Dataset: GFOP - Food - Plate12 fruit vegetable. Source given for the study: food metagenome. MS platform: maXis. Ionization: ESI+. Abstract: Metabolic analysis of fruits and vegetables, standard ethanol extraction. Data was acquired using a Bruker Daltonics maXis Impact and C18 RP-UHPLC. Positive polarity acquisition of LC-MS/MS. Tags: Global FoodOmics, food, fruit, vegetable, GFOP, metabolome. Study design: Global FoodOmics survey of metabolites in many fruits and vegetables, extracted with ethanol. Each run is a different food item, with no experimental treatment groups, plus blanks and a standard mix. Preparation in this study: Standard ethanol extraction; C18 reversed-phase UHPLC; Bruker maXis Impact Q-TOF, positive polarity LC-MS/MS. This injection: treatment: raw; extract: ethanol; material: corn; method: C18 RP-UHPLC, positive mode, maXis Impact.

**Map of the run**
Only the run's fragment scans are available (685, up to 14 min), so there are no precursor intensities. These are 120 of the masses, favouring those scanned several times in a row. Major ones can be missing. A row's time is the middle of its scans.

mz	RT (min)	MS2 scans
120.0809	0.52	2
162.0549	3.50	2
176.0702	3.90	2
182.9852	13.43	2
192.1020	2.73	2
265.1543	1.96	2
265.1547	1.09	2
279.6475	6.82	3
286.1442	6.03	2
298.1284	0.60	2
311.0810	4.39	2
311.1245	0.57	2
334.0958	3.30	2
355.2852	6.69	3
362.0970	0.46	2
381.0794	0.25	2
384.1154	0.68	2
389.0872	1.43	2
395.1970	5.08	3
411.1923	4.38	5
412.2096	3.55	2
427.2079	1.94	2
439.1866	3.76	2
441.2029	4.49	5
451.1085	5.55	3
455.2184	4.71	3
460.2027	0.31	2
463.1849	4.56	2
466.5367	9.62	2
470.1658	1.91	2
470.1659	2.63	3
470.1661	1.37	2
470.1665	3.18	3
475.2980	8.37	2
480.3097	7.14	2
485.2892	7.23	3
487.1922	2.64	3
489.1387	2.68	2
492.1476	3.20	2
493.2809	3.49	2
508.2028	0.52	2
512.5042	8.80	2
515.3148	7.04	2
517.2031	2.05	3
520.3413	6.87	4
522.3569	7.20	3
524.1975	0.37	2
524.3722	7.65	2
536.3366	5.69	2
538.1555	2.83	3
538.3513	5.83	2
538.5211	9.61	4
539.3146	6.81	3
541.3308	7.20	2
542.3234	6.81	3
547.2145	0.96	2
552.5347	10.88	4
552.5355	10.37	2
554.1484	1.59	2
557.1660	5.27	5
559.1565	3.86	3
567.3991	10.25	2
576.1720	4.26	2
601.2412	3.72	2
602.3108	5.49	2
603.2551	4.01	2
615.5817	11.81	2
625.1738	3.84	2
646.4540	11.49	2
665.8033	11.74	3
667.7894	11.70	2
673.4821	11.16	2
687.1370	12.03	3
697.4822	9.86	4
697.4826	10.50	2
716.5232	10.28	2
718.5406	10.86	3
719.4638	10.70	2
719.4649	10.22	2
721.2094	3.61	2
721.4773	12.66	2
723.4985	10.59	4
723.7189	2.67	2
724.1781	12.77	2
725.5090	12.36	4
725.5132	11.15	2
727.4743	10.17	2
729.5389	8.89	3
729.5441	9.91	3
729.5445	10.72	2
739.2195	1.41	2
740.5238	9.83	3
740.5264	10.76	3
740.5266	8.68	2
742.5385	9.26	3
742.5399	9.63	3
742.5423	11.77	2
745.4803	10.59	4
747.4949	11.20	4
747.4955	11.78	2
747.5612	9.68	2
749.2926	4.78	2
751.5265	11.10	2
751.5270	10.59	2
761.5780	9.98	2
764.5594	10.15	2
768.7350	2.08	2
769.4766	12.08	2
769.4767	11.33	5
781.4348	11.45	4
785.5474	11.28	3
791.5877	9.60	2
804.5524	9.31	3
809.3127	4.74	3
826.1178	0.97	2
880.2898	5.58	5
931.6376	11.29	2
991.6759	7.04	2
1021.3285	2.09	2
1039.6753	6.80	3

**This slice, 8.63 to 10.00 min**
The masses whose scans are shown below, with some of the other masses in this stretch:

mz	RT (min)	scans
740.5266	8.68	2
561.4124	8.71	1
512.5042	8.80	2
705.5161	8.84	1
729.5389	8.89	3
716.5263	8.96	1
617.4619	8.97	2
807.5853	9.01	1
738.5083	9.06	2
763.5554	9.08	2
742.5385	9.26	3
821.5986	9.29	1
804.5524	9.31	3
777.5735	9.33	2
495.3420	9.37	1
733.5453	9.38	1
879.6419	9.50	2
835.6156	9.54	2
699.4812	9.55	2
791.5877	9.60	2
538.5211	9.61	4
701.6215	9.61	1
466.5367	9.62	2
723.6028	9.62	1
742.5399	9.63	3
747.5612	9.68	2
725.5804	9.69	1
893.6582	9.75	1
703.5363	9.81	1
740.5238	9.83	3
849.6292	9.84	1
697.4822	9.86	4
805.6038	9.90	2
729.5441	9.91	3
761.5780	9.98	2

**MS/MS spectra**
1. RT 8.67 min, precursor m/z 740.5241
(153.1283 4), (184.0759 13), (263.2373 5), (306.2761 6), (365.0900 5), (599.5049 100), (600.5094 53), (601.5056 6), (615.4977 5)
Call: The ion is C41H75NO8P+. Estimated probability 1.00. Class: Glycerophospholipids.
Peaks:
- 615.4977 C39H67O5+
- 600.5094 C35H71NO4P+
- 599.5049 C39H67O4+
- 263.2373 C18H31O+
- 184.0759 C12H10NO+
- 153.1283 C10H17O+

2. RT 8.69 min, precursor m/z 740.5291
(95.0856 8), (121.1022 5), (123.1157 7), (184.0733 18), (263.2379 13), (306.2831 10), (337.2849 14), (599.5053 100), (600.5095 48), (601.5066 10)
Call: The ion is C41H75NO8P+. Estimated probability 1.00. Class: Glycerophospholipids.
Peaks:
- 599.5053 C39H67O4+
- 337.2849 C18H42O3P+
- 263.2379 C18H31O+
- 184.0733 C5H15NO4P+
- 121.1022 C9H13+
- 95.0856 C7H11+

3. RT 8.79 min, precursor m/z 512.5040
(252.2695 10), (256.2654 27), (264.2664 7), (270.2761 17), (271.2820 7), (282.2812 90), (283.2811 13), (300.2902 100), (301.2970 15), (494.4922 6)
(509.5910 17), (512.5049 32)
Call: The ion is C32H66NO3+. Estimated probability 0.97.
Peaks:
- 512.5049 precursor
- 494.4922 C32H64NO2+ (loss of H2O)
- 300.2902 C18H38NO2+
- 282.2812 C18H36NO+
- 256.2654 C16H34NO+
- 252.2695 C17H34N+

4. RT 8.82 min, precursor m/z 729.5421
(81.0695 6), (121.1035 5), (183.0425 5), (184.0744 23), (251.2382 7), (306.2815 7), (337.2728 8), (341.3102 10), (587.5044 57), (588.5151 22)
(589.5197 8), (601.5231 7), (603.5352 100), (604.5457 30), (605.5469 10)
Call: The ion is C41H78O8P+. Estimated probability 0.99.
Peaks:
- 604.5457 C39H72O4+•
- 603.5352 C39H71O4+
- 601.5231 C39H69O4+
- 588.5151 C38H68O4+•
- 587.5044 C38H67O4+
- 337.2728 C21H37O3+
- 251.2382 C17H31O+
- 183.0425 C5H12O5P+
- 81.0695 C6H9+

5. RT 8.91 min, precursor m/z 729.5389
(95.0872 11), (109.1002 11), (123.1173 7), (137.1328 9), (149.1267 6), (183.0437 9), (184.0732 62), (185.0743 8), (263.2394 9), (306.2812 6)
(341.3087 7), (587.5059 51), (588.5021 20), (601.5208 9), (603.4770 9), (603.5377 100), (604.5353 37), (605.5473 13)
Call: Fragments with one fitting formula: 137.1328 C10H17+, 123.1173 C9H15+.

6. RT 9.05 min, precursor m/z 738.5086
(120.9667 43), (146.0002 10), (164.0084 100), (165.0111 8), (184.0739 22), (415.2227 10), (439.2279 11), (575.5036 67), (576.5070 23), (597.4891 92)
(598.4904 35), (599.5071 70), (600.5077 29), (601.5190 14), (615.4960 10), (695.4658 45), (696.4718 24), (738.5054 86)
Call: The ion is C39H74NNaO8P+. Estimated probability 0.98. Class: Glycerophospholipids.
Peaks:
- 738.5054 precursor
- 695.4658 C37H69NaO8P+ (loss of C2H5N)
- 615.4960 C37H68NaO5+
- 601.5190 C37H70NaO4+
- 164.0084 C2H8NNaO4P+
- 146.0002 C4H5NO3P+

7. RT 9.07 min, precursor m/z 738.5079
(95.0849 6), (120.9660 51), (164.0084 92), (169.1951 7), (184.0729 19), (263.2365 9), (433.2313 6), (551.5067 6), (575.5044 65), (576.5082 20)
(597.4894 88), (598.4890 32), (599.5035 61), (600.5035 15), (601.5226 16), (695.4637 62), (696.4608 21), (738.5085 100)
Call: The ion is C39H74NNaO8P+. Estimated probability 0.98.
Peaks:
- 738.5085 precursor
- 696.4608 C36H68NNaO8P+ (loss of C3H6)
- 695.4637 C37H69NaO8P+ (loss of C2H5N)
- 600.5035 C38H66NO4+
- 599.5035 C37H68NaO4+
- 433.2313 C19H39NaO7P+
- 169.1951 C12H25+
- 164.0084 C2H8NNaO4P+
- 95.0849 C7H11+

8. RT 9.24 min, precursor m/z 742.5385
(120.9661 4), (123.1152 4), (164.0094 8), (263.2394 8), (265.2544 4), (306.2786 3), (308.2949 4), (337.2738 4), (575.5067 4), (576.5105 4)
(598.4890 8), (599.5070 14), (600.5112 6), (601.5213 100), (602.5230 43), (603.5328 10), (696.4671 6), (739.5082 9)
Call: PE 36:3, C41H76NO8P, [M+H]+; phosphatidylethanolamine by its class-specific fragments.
Peaks:
- 603.5328 C39H71O4+
- 601.5213 C39H69O4+
- 599.5070 C39H67O4+
- 265.2544 C18H33O+

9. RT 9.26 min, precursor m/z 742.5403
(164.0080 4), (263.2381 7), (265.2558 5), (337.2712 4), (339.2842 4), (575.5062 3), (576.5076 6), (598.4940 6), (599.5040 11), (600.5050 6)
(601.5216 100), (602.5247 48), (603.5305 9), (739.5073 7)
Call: Fragments are those of a phosphatidylethanolamine. Mass fits PE 36:3, C41H76NO8P, as [M+H]+.
Peaks:
- 601.5216 C39H69O4+
- 599.5040 C39H67O4+
- 598.4940 C35H69NO4P+
- 263.2381 C18H31O+

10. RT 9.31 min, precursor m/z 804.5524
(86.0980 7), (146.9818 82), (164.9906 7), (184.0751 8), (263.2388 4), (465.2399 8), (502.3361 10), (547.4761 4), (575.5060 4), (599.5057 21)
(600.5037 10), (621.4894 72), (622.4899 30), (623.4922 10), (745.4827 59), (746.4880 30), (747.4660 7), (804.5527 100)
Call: A weak lead: PC 36:4, C44H80NO8P, [M+Na]+. Estimated probability 0.59.
Peaks:
- 804.5527 precursor
- 746.4880 C41H72NaO8P+•
- 745.4827 C41H71NaO8P+ (loss of C3H9N)
- 547.4761 C35H63O4+
- 263.2388 C18H31O+
- 184.0751 C12H10NO+
- 146.9818 C2H5NaO4P+

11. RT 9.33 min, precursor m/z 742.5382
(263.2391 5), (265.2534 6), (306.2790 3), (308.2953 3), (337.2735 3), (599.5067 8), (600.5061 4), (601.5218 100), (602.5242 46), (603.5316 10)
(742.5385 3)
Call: Fragments are those of a phosphatidylethanolamine. Mass fits PE 36:3, C41H76NO8P, as [M+H]+.
Peaks:
- 742.5385 precursor
- 601.5218 C39H69O4+
- 599.5067 C39H67O4+
- 265.2534 C18H33O+
- 263.2391 C18H31O+

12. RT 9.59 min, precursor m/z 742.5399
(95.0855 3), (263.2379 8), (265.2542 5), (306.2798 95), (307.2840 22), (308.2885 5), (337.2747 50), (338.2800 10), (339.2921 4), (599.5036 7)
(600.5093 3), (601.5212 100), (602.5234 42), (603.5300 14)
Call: phosphatidylethanolamine; PE 36:3; C41H76NO8P; [M+H]+. Only the total of carbons and double bonds is known.
Peaks:
- 601.5212 C39H69O4+
- 599.5036 C39H67O4+
- 337.2747 C21H37O3+
- 306.2798 C20H36NO+
- 265.2542 C18H33O+
- 263.2379 C18H31O+

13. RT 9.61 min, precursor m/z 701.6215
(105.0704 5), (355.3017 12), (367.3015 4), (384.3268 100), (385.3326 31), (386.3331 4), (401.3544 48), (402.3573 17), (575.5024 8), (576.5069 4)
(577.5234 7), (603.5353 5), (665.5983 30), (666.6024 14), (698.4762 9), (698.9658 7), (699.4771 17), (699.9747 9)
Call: Tentative composition C44H81N2O4+. Estimated probability 0.67. Class: Fatty Acyls.
Peaks:
- 665.5983 C44H77N2O2+ (loss of 2 H2O)
- 603.5353 C39H71O4+ (loss of C5H10N2)
- 577.5234 C37H69O4+
- 575.5024 C37H67O4+
- 401.3544 C26H45N2O+
- 384.3268 C26H42NO+
- 367.3015 C26H39O+
- 355.3017 C25H39O+
- 105.0704 C8H9+
Structure candidates for C44H80N2O4 [M+H]+, most likely first:
- CCCCCCC(O)CCCCCCCCCCC(=O)NCc1cccc(CNC(=O)CCCCCCCCCCC(O)CCCCCC)c1 0.28
- CCCCCCC(O)CCCCCCCCCCC(=O)NCc1ccc(CNC(=O)CCCCCCCCCCC(O)CCCCCC)cc1 0.17
- CCCCCCCC(O)CCCCCCCCCC(=O)NCc1cccc(CNC(=O)CCCCCCCCCC(O)CCCCCCC)c1 0.03
- none of these 0.52

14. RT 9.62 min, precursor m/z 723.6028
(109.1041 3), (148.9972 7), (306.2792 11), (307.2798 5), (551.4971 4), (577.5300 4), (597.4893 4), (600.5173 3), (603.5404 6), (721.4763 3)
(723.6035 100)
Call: C44H80N2NaO4+; most likely C44H80N2O4 as [M+Na]+. No structure assigned. Another ion of the same compound would help confirm this. Estimated probability 0.72.
Peaks:
- 723.6035 precursor
- 603.5404 C36H72N2NaO3+
- 600.5173 C42H66NO+
- 551.4971 C37H63N2O+

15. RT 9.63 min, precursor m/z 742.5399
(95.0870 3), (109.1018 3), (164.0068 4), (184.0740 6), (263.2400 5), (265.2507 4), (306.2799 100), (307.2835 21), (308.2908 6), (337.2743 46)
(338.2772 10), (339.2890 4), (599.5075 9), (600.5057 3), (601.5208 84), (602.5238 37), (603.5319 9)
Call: The ion is C41H77NO8P+. Estimated probability 0.99.
Peaks:
- 603.5319 C39H71O4+
- 601.5208 C39H69O4+
- 599.5075 C39H67O4+
- 339.2890 C21H39O3+
- 337.2743 C21H37O3+
- 306.2799 C20H36NO+
- 184.0740 C5H15NO4P+

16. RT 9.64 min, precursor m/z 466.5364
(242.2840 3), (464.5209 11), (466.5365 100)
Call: The ion is C32H68N+.

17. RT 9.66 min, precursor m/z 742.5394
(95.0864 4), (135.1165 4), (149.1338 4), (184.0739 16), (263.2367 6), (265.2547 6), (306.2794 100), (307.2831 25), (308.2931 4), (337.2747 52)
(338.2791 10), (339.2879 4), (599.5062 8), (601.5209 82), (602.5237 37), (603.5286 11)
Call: The ion is C41H77NO8P+. Estimated probability 0.99. Class: Glycerophospholipids.
Peaks:
- 601.5209 C39H69O4+
- 599.5062 C39H67O4+
- 337.2747 C21H37O3+
- 308.2931 C20H38NO+
- 306.2794 C20H36NO+
- 265.2547 C18H33O+
- 263.2367 C18H31O+
- 184.0739 C5H15NO4P+
- 135.1165 C10H15+

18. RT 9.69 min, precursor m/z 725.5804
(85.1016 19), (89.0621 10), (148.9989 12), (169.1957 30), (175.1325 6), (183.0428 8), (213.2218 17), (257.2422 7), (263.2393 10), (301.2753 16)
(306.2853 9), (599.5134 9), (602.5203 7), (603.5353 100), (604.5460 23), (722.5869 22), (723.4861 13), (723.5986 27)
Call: Fragments with one fitting formula: 169.1957 C12H25+, 85.1016 C6H13+.

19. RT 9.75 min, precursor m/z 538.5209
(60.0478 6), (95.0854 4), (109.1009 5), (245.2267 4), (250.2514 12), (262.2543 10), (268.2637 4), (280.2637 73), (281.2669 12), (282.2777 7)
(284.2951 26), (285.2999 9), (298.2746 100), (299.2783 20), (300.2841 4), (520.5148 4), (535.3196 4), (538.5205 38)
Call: Probably Cer 34:1;O2, C34H67NO3, as [M+H]+. Estimated probability 0.82.
Peaks:
- 538.5205 precursor
- 298.2746 C18H36NO2+
- 284.2951 C18H38NO+
- 282.2777 C18H36NO+
- 280.2637 C18H34NO+
- 268.2637 C17H34NO+
- 262.2543 C18H32N+
- 250.2514 C17H32N+
- 109.1009 C8H13+
- 95.0854 C7H11+

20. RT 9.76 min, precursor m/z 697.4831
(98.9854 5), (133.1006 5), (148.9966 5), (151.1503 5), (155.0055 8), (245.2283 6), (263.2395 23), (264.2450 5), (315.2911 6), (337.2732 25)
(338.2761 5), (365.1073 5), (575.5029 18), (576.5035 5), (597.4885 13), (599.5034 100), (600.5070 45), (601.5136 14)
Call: C39H70O8P+; most likely C39H69O8P as [M+H]+. No structure assigned. Estimated probability 0.94.
Peaks:
- 599.5034 C39H67O4+ (loss of H3PO4)
- 597.4885 C39H65O4+
- 575.5029 C37H67O4+
- 337.2732 C21H37O3+
- 315.2911 C19H39O3+
- 245.2283 C18H29+
- 133.1006 C10H13+
- 98.9854 H4O4P+

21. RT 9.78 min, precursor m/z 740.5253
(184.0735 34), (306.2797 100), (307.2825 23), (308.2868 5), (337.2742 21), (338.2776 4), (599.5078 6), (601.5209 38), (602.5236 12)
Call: The ion is C41H75NO8P+. Estimated probability 0.98. Class: Glycerophospholipids.
Peaks:
- 601.5209 C39H69O4+
- 599.5078 C39H67O4+
- 337.2742 C21H37O3+
- 306.2797 C20H36NO+
- 184.0735 C5H15NO4P+

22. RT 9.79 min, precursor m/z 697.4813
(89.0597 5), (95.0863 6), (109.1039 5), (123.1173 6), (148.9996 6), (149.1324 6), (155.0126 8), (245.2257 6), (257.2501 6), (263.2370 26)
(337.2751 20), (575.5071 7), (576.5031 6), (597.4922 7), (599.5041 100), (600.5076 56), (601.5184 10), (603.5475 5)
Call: C39H70O8P+; most likely C39H69O8P as [M+H]+. No structure assigned. Estimated probability 0.95.
Peaks:
- 601.5184 C39H69O4+ (loss of HO4P)
- 600.5076 C39H68O4+•
- 599.5041 C39H67O4+ (loss of H3PO4)
- 597.4922 C39H65O4+
- 575.5071 C37H67O4+
- 337.2751 C21H37O3+
- 263.2370 C18H31O+
- 245.2257 C18H29+
- 149.1324 C11H17+
- 148.9996 C4H6O4P+
- 123.1173 C9H15+
- 95.0863 C7H11+

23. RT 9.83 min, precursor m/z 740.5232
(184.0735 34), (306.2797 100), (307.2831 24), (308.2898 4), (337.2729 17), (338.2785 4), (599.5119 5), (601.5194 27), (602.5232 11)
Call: The ion is C41H75NO8P+. Estimated probability 0.98. Class: Glycerophospholipids.
Peaks:
- 601.5194 C39H69O4+
- 337.2729 C21H37O3+
- 306.2797 C20H36NO+
- 184.0735 C5H15NO4P+

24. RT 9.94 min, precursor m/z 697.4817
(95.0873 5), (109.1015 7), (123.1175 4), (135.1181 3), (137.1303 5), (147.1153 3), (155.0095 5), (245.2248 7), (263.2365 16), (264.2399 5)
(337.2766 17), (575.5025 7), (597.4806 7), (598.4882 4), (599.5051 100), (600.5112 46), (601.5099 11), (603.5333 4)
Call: C39H70O8P+; most likely C39H69O8P as [M+H]+. No structure assigned. Estimated probability 0.96. Class: Glycerophospholipids.
Peaks:
- 599.5051 C39H67O4+ (loss of H3PO4)
- 575.5025 C37H67O4+
- 337.2766 C21H37O3+
- 263.2365 C18H31O+
- 155.0095 C3H8O5P+
- 123.1175 C9H15+
- 109.1015 C8H13+

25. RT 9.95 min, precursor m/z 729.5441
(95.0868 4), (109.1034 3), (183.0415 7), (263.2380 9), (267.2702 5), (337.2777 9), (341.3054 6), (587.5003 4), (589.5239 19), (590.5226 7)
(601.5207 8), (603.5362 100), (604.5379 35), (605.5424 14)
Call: C41H78O8P+; most likely C41H77O8P as [M+H]+. No structure assigned. Estimated probability 0.94.
Peaks:
- 603.5362 C39H71O4+
- 601.5207 C39H69O4+
- 589.5239 C38H69O4+
- 341.3054 C21H41O3+
- 267.2702 C18H35O+
- 263.2380 C18H31O+
- 183.0415 C5H12O5P+

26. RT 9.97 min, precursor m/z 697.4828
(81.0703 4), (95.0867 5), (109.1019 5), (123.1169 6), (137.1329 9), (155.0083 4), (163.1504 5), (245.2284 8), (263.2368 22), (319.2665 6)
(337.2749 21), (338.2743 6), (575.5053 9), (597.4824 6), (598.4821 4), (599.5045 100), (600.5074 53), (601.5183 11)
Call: C39H70O8P+; most likely C39H69O8P as [M+H]+. No structure assigned. Estimated probability 0.96.
Peaks:
- 601.5183 C39H69O4+ (loss of HO4P)
- 599.5045 C39H67O4+ (loss of H3PO4)
- 575.5053 C37H67O4+
- 337.2749 C21H37O3+
- 263.2368 C18H31O+
- 245.2284 C18H29+
- 137.1329 C10H17+
- 123.1169 C9H15+
- 109.1019 C8H13+
- 95.0867 C7H11+
- 81.0703 C6H9+

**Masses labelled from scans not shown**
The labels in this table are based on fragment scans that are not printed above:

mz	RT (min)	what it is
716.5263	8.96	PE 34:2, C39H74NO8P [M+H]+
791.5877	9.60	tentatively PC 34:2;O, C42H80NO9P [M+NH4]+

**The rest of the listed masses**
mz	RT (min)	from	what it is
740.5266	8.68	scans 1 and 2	C41H75NO8P+
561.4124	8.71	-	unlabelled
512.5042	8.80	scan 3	C32H66NO3+
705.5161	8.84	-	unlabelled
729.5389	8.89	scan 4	C41H78O8P+
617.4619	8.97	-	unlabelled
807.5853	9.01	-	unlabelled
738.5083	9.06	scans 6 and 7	C39H74NNaO8P+
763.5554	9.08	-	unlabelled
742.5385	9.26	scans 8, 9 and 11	PE 36:3, C41H76NO8P [M+H]+
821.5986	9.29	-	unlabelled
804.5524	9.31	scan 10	tentatively PC 36:4, C44H80NO8P [M+Na]+
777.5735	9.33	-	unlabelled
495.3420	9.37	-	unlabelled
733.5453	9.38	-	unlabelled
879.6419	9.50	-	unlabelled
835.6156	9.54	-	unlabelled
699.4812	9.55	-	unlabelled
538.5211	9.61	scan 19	likely Cer 34:1;O2, C34H67NO3 [M+H]+
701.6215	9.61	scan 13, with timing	probably [M+H]+ of the molecule that gives 723.6028 (C44H80N2O4)
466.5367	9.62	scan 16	probably C32H68N+
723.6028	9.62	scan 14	probably C44H80N2O4 [M+Na]+
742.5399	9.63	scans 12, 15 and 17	PE 36:3, C41H76NO8P [M+H]+
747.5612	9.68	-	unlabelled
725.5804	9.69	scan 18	unlabelled
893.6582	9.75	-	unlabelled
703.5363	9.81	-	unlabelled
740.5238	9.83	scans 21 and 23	C41H75NO8P+
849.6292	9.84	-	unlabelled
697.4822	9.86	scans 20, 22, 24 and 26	probably C39H69O8P [M+H]+
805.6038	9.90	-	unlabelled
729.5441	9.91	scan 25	probably C41H77O8P [M+H]+
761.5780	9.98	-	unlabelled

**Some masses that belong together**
- At 9.62 min, 2 masses probably come from one molecule, C44H80N2O4: 723.6028 [M+Na]+ and 701.6215 [M+H]+.